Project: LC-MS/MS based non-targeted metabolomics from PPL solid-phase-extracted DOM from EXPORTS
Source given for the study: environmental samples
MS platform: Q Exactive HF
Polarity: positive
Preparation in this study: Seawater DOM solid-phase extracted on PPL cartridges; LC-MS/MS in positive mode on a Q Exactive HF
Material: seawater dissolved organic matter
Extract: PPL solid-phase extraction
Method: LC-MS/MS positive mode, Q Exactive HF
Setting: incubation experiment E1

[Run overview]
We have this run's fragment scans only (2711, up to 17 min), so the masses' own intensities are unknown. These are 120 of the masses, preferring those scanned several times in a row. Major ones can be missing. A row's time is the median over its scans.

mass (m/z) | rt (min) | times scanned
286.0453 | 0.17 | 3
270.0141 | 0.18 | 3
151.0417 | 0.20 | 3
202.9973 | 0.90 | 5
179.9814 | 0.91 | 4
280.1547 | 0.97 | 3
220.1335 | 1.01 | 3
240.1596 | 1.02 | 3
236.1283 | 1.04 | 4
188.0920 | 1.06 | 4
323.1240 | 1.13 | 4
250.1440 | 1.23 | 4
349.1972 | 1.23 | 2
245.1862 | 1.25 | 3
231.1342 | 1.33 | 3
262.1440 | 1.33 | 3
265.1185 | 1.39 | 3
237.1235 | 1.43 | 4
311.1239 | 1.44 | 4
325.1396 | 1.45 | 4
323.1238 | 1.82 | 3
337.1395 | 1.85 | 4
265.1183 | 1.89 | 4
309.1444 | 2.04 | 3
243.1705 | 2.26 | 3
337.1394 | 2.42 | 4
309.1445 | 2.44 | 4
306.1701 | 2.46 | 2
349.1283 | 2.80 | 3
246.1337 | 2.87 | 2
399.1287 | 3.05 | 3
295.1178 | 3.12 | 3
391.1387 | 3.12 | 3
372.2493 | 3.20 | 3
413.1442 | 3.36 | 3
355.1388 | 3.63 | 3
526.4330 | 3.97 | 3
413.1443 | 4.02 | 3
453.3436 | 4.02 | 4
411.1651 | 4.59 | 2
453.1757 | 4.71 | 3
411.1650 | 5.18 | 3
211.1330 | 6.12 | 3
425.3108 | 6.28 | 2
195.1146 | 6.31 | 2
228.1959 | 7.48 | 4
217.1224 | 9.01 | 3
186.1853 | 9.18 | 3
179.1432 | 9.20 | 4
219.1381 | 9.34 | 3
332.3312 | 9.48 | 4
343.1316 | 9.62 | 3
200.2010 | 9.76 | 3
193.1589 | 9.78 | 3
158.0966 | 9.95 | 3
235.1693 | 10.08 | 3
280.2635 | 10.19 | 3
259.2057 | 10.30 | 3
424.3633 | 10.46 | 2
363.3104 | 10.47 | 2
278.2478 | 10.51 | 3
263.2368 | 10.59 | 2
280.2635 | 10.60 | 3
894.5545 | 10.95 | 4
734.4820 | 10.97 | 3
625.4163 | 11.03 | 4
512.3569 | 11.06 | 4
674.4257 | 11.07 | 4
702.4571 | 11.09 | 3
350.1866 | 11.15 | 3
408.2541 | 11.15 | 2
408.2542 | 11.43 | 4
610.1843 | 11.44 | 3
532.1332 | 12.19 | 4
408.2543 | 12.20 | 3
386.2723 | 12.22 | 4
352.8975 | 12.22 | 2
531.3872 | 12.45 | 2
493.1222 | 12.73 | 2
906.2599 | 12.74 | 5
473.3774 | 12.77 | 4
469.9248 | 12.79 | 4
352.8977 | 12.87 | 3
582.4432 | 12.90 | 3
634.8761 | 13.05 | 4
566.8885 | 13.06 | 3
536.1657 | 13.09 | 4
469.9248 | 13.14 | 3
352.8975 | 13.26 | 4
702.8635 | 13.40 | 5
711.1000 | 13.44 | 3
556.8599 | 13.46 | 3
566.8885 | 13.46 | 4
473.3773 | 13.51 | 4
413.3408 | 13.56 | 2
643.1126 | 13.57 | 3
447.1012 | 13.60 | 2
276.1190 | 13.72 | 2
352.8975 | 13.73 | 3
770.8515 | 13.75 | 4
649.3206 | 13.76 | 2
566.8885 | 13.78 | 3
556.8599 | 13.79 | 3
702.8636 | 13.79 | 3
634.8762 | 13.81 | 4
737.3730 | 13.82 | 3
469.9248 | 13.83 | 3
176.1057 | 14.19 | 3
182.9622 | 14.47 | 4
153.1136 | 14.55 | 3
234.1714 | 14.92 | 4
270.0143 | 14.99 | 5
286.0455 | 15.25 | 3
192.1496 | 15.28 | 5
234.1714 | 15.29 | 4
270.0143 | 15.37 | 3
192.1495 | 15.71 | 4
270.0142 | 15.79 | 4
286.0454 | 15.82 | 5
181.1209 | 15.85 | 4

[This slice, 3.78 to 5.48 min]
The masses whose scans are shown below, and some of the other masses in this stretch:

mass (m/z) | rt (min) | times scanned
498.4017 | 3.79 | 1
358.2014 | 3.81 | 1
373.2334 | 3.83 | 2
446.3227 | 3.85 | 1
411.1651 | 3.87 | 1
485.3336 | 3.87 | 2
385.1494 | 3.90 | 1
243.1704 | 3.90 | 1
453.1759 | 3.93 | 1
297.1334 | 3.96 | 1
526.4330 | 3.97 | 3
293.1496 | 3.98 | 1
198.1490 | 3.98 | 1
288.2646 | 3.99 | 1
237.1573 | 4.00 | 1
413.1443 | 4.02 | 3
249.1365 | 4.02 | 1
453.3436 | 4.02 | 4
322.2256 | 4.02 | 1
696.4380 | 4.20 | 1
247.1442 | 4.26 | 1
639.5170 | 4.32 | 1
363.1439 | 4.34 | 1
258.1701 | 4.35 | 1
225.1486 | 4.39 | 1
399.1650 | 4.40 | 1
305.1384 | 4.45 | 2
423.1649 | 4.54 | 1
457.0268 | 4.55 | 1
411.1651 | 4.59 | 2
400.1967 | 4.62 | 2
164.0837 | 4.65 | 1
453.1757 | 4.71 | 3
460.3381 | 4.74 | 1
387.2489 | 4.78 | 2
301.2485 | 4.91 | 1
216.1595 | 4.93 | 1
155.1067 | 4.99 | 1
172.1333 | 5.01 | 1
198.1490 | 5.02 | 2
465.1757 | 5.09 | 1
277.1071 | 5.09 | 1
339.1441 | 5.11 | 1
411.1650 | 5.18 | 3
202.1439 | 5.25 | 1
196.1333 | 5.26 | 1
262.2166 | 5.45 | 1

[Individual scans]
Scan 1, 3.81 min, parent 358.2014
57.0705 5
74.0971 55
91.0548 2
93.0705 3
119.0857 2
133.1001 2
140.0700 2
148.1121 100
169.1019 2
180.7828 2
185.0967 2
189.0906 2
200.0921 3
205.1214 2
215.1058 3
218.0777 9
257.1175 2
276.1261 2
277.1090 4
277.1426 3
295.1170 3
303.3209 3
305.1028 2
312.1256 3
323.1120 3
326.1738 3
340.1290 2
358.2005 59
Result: Ion formula probably C21H28NO4+.
Fragment ions:
57.0705 C4H9+
74.0971 C4H12N+
148.1121 C10H14N+
358.2005 C21H28NO4+ (precursor)

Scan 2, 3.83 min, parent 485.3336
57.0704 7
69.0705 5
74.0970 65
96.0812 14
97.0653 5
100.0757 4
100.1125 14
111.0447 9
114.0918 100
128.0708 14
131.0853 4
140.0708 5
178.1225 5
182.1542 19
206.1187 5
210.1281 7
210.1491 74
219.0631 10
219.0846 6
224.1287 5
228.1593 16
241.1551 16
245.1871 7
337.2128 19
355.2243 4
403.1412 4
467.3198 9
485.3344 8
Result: Ion C24H45N4O6+, likely [M+H]+ of C24H44N4O6; structure open. This scan alone may not settle the call.
Fragment ions:
57.0704 C4H9+
69.0705 C5H9+
74.0970 C4H12N+
96.0812 C6H10N+
97.0653 C6H9O+
100.0757 C5H10NO+
100.1125 C6H14N+
111.0447 C6H7O2+
114.0918 C6H12NO+
128.0708 C6H10NO2+
131.0853 C10H11+
140.0708 C7H10NO2+
178.1225 C11H16NO+
182.1542 C11H20NO+
206.1187 C12H16NO2+
210.1281 C15H16N+
210.1491 C12H20NO2+
224.1287 C12H18NO3+
241.1551 C12H21N2O3+
245.1871 C12H25N2O3+
337.2128 C18H29N2O4+
355.2243 C18H31N2O5+
485.3344 C24H45N4O6+ (precursor)

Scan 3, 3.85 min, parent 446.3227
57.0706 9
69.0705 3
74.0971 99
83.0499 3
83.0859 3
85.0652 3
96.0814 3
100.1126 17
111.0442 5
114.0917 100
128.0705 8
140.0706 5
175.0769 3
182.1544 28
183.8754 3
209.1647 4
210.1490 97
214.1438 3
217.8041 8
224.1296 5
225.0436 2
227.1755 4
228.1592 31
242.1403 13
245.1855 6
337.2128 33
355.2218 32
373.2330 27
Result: [M+NH4]+ of C22H40N2O6; a weak lead is O=C(O)CCCCCC(=O)NCCCCCCCCNC(=O)CCCCCC(=O)O or something close to it. Likely class: Fatty Acyls.
Fragment ions:
57.0706 C4H9+
74.0971 C4H12N+
100.1126 C6H14N+
111.0442 C6H7O2+
114.0917 C6H12NO+
128.0705 C6H10NO2+
140.0706 C7H10NO2+
182.1544 C11H20NO+
209.1647 C12H21N2O+
210.1490 C12H20NO2+
224.1296 C12H18NO3+
227.1755 C12H23N2O2+
228.1592 C12H22NO3+
242.1403 C12H20NO4+

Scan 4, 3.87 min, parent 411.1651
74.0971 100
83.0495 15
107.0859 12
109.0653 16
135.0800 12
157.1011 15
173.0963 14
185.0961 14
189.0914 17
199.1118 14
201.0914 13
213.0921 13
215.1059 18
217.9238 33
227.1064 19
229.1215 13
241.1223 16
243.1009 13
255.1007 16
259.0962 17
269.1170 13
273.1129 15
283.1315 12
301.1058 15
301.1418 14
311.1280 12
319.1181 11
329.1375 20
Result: Ion C20H27O9+, likely [M+H]+ of C20H26O9; structure open.

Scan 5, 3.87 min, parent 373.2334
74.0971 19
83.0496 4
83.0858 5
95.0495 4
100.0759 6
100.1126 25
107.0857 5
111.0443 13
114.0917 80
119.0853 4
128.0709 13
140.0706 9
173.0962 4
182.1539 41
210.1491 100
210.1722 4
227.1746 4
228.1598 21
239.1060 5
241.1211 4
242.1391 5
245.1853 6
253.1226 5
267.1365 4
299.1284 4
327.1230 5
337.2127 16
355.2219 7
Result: [M+H]+ of C18H32N2O6; a weak lead is O=C(O)CCCCC(=O)NCCCCCCNC(=O)CCCCC(=O)O or something close to it. Likely class: Carboxylic acids and derivatives.
Possible structures for C18H32N2O6 [M+H]+ (probability):
O=C(O)CCCCC(=O)NCCCCCCNC(=O)CCCCC(=O)O: 0.25
none of these: 0.75
Fragment ions:
74.0971 C4H12N+
83.0496 C5H7O+
83.0858 C6H11+
100.0759 C5H10NO+
100.1126 C6H14N+
107.0857 C8H11+
111.0443 C6H7O2+
114.0917 C6H12NO+
119.0853 C9H11+
128.0709 C6H10NO2+
140.0706 C7H10NO2+
173.0962 C12H13O+
182.1539 C11H20NO+
210.1491 C12H20NO2+
228.1598 C12H22NO3+
242.1391 C12H20NO4+
337.2127 C18H29N2O4+ (loss of 2 H2O)

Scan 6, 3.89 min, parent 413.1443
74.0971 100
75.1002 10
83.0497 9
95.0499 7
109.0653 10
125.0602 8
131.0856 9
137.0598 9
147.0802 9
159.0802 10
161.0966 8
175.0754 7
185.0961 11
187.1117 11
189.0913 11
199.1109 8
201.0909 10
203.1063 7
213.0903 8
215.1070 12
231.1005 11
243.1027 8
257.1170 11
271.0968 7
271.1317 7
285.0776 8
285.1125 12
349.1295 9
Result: Ion C19H25O10+, likely [M+H]+ of C19H24O10; structure open.

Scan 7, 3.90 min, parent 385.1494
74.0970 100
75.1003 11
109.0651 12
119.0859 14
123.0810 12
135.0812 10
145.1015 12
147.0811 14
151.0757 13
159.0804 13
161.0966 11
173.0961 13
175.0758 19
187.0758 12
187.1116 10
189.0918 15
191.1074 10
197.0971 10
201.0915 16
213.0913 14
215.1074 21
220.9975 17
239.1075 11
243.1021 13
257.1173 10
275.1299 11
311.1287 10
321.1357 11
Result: Ion formula probably C18H25O9+.
Fragment ions:
109.0651 C7H9O+
119.0859 C9H11+
123.0810 C8H11O+
135.0812 C9H11O+
145.1015 C11H13+
147.0811 C10H11O+
151.0757 C9H11O2+
159.0804 C11H11O+
161.0966 C11H13O+
173.0961 C12H13O+
175.0758 C11H11O2+
187.0758 C12H11O2+
187.1116 C13H15O+
189.0918 C12H13O2+
191.1074 C12H15O2+
197.0971 C14H13O+
201.0915 C13H13O2+
215.1074 C14H15O2+
239.1075 C16H15O2+
243.1021 C15H15O3+
257.1173 C16H17O3+

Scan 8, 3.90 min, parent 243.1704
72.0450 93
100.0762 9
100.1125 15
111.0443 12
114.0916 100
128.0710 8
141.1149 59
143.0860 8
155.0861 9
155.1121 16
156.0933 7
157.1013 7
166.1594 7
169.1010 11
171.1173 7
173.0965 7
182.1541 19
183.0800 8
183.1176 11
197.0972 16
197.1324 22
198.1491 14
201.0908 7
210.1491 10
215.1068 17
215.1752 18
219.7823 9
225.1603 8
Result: Ion formula probably C12H23N2O3+.
Fragment ions:
72.0450 C3H6NO+
100.0762 C5H10NO+
100.1125 C6H14N+
111.0443 C6H7O2+
114.0916 C6H12NO+
128.0710 C6H10NO2+
143.0860 C11H11+
166.1594 C11H20N+ (loss of CH3NO3)
182.1541 C11H20NO+ (loss of CH3NO2)
198.1491 C11H20NO2+ (loss of CH3NO)
215.1752 C11H23N2O2+ (loss of CO)
225.1603 C12H21N2O2+ (loss of H2O)

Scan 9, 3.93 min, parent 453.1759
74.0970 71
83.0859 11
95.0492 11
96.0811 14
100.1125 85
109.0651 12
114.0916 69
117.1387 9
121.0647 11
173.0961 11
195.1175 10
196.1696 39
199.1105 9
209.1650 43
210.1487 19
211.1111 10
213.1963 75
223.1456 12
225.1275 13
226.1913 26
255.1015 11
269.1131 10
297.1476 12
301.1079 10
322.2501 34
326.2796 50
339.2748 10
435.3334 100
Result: Ion formula probably C22H29O10+. The call may need more than this one scan. Much of the strong signal is not assigned to this ion.

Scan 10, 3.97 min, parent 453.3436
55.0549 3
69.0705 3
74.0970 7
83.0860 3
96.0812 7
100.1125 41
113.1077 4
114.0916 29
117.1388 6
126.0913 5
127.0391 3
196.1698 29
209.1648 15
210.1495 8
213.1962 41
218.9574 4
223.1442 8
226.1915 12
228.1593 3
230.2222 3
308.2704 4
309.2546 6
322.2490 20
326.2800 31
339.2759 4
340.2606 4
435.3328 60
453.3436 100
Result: Ion C24H45N4O4+, likely [M+H]+ of C24H44N4O4; structure open. Likely class: Lactams.
Possible structures for C24H44N4O4 [M+H]+ (probability):
O=C1CCCCCNC(=O)CCCCCNC(=O)CCCCC(=O)NCCCCCCN1 (in silico): 0.09
O=C1CCCCC(=O)NCCCCCCNC(=O)CCCCC(=O)NCCCCCCN1: 0.08
O=C1CCCCCNC(=O)CCCCCNC(=O)CCCCCNC(=O)CCCCCN1: 0.06
none of these: 0.77
Fragment ions:
55.0549 C4H7+
69.0705 C5H9+
74.0970 C4H12N+
83.0860 C6H11+
96.0812 C6H10N+
100.1125 C6H14N+
113.1077 C6H13N2+
114.0916 C6H12NO+
117.1388 C6H17N2+
126.0913 C7H12NO+
127.0391 C6H7O3+
196.1698 C12H22NO+
209.1648 C12H21N2O+
210.1495 C12H20NO2+
213.1962 C12H25N2O+
223.1442 C12H19N2O2+
226.1915 C12H24N3O+
308.2704 C18H34N3O+
309.2546 C18H33N2O2+
322.2490 C18H32N3O2+
339.2759 C18H35N4O2+
340.2606 C18H34N3O3+
453.3436 C24H45N4O4+ (precursor)

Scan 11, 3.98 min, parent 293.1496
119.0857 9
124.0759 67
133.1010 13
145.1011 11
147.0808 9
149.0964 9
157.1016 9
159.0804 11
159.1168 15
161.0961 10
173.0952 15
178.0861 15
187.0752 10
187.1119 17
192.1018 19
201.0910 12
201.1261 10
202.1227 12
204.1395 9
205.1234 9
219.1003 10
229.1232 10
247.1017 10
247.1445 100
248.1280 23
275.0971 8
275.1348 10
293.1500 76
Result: Ion C15H21N2O4+, likely [M+H]+ of C15H20N2O4; structure open.
Fragment ions:
119.0857 C9H11+
124.0759 C7H10NO+
133.1010 C10H13+
145.1011 C11H13+
147.0808 C10H11O+
149.0964 C10H13O+
157.1016 C12H13+
159.0804 C11H11O+
159.1168 C12H15+
161.0961 C11H13O+
178.0861 C10H12NO2+
187.0752 C12H11O2+
187.1119 C13H15O+
192.1018 C11H14NO2+
201.0910 C13H13O2+ (loss of C2H8N2O2)
202.1227 C13H16NO+ (loss of C2H5NO3)
204.1395 C13H18NO+ (loss of C2H3NO3)
205.1234 C13H17O2+ (loss of C2H4N2O2)
247.1445 C14H19N2O2+ (loss of CH2O2)
248.1280 C14H18NO3+ (loss of CH3NO)
293.1500 C15H21N2O4+ (precursor)

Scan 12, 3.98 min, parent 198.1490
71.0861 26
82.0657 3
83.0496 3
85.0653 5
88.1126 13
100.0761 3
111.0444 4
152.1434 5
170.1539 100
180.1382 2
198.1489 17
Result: [M+H-H2O]+ of C11H21NO3; a weak lead is 6-oxo-6-(pentylamino)hexanoic acid, CCCCCNC(=O)CCCCC(=O)O or something close to it.
Possible structures for C11H21NO3 [M+H-H2O]+ (probability):
6-oxo-6-(pentylamino)hexanoic acid, CCCCCNC(=O)CCCCC(=O)O: 0.36
6-(2-methylbutylamino)-6-oxohexanoic acid, CCC(C)CNC(=O)CCCCC(=O)O: 0.16
6-(3-methylbutylamino)-6-oxohexanoic acid, CC(C)CCNC(=O)CCCCC(=O)O: 0.05
none of these: 0.43
Fragment ions:
71.0861 C5H11+
85.0653 C5H9O+
88.1126 C5H14N+
152.1434 C10H18N+ (loss of CH2O2)
170.1539 C10H20NO+ (loss of CO)
198.1489 C11H20NO2+ (precursor)

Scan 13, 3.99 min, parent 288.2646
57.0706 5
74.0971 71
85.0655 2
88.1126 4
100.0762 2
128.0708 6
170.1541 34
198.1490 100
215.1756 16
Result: Candidate ion formulas, none certain: C15H34N3O2+ 0.58. The first would be C15H33N3O2 as [M+H]+. Assuming C15H34N3O2+: fragments: 215.1756 C11H23N2O2+, 170.1541 C10H20NO+, 128.0708 C6H10NO2+, 74.0971 C4H12N+, 57.0706 C4H9+.

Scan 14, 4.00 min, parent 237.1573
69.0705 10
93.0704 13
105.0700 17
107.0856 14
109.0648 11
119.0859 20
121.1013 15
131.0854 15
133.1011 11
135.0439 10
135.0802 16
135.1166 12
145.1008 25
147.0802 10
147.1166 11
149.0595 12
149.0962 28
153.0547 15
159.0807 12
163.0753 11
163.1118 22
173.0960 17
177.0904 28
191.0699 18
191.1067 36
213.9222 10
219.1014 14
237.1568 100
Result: The ion is C11H22N2NaO2+. Likely class: Fatty Acyls. This ion alone may not settle the call.
Fragment ions:
69.0705 C5H9+
93.0704 C7H9+
105.0700 C8H9+
107.0856 C8H11+
109.0648 C7H9O+
119.0859 C9H11+
121.1013 C9H13+
131.0854 C10H11+
133.1011 C10H13+
135.0802 C9H11O+
135.1166 C10H15+
145.1008 C11H13+
147.1166 C11H15+
149.0962 C10H13O+
163.1118 C11H15O+
237.1568 C11H22N2NaO2+ (precursor)

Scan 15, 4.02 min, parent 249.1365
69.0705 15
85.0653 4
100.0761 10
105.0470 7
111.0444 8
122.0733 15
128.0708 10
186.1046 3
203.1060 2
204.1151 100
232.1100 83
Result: Ion C11H22ClN2O2+, likely [M+H]+ of C11H21ClN2O2; structure open. Likely class: Fatty Acyls.
Possible structures for C11H21ClN2O2 [M+H]+ (probability):
NC(=O)CCCCC(=O)NCCCCCCl (in silico): 0.21
none of these: 0.79
Fragment ions:
69.0705 C5H9+
100.0761 C5H10NO+
105.0470 C5H10Cl+
111.0444 C6H7O2+
122.0733 C5H13ClN+
128.0708 C6H10NO2+
204.1151 C10H19ClNO+ (loss of CH3NO)
232.1100 C11H19ClNO2+ (loss of NH3)

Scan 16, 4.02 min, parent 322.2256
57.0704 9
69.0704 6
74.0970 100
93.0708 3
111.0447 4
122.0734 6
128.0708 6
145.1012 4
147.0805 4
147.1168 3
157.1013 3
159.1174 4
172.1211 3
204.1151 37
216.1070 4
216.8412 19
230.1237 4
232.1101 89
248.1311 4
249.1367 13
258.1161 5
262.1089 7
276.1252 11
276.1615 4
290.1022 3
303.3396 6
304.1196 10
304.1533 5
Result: Low-mass fragments fit 74.0970 C4H12N+, 69.0704 C5H9+, 57.0704 C4H9+.

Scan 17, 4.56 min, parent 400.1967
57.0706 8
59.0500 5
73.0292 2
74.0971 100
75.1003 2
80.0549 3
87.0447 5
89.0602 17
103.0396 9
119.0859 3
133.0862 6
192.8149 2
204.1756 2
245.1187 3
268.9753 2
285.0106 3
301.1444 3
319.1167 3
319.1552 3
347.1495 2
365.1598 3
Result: The ion is C19H30NO8+.
Fragment ions:
57.0706 C4H9+
59.0500 C3H7O+
87.0447 C4H7O2+
89.0602 C4H9O2+
103.0396 C4H7O3+
133.0862 C6H13O3+

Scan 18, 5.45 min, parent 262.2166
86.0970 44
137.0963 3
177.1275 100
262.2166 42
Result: The ion is C17H28NO+.
Fragment ions:
86.0970 C5H12N+
177.1275 C12H17O+ (loss of C5H11N)
262.2166 C17H28NO+ (precursor)

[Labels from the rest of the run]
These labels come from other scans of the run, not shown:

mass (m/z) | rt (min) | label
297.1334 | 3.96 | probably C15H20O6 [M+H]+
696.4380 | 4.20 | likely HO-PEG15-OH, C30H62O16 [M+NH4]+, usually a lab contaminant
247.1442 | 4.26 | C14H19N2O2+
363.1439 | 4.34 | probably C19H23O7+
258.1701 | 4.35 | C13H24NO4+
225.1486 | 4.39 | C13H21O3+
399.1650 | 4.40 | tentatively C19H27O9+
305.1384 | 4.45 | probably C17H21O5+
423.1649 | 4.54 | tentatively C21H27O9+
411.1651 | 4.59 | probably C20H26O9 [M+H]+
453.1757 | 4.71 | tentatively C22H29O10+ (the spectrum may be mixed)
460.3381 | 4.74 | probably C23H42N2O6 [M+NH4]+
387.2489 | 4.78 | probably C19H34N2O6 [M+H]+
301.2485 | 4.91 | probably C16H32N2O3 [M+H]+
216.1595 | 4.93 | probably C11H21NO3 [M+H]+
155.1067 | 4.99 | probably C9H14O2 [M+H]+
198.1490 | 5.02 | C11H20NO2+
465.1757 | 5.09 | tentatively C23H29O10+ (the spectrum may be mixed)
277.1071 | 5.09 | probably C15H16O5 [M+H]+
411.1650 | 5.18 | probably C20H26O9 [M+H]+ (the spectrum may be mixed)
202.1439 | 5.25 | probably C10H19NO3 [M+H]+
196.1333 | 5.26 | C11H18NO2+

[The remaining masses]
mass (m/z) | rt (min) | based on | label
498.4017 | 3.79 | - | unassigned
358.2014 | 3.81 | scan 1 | tentatively C21H28NO4+
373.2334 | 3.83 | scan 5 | tentatively O=C(O)CCCCC(=O)NCCCCCCNC(=O)CCCCC(=O)O or an isomer, C18H32N2O6 [M+H]+, usually a lab contaminant
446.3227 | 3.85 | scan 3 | tentatively O=C(O)CCCCCC(=O)NCCCCCCCCNC(=O)CCCCCC(=O)O or an isomer, C22H40N2O6 [M+NH4]+
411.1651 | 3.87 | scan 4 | probably C20H26O9 [M+H]+
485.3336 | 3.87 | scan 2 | probably C24H44N4O6 [M+H]+
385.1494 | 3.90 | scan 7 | tentatively C18H25O9+
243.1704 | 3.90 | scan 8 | tentatively C12H23N2O3+
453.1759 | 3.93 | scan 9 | tentatively C22H29O10+ (the spectrum may be mixed)
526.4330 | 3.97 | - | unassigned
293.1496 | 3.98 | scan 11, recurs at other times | probably C15H20N2O4 [M+H]+ (perhaps background, or a peak's tail)
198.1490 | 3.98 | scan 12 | tentatively 6-oxo-6-(pentylamino)hexanoic acid or an isomer, C11H21NO3 [M+H-H2O]+
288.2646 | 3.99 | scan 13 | unassigned
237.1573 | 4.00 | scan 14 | probably C11H22N2NaO2+
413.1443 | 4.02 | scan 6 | probably C19H24O10 [M+H]+
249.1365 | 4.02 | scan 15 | probably C11H21ClN2O2 [M+H]+
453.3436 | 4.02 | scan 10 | probably C24H44N4O4 [M+H]+
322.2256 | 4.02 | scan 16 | unassigned
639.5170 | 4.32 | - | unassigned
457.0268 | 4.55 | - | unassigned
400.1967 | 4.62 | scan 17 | C19H30NO8+
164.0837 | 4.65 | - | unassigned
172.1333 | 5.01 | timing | probably [M+NH4]+ of the molecule that gives 155.1067 (C9H14O2)
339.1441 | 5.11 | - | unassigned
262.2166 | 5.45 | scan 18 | C17H28NO+

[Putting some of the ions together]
- At 4.99 min, 2 masses probably come from one molecule, C9H14O2: 155.1067 [M+H]+ and 172.1333 [M+NH4]+.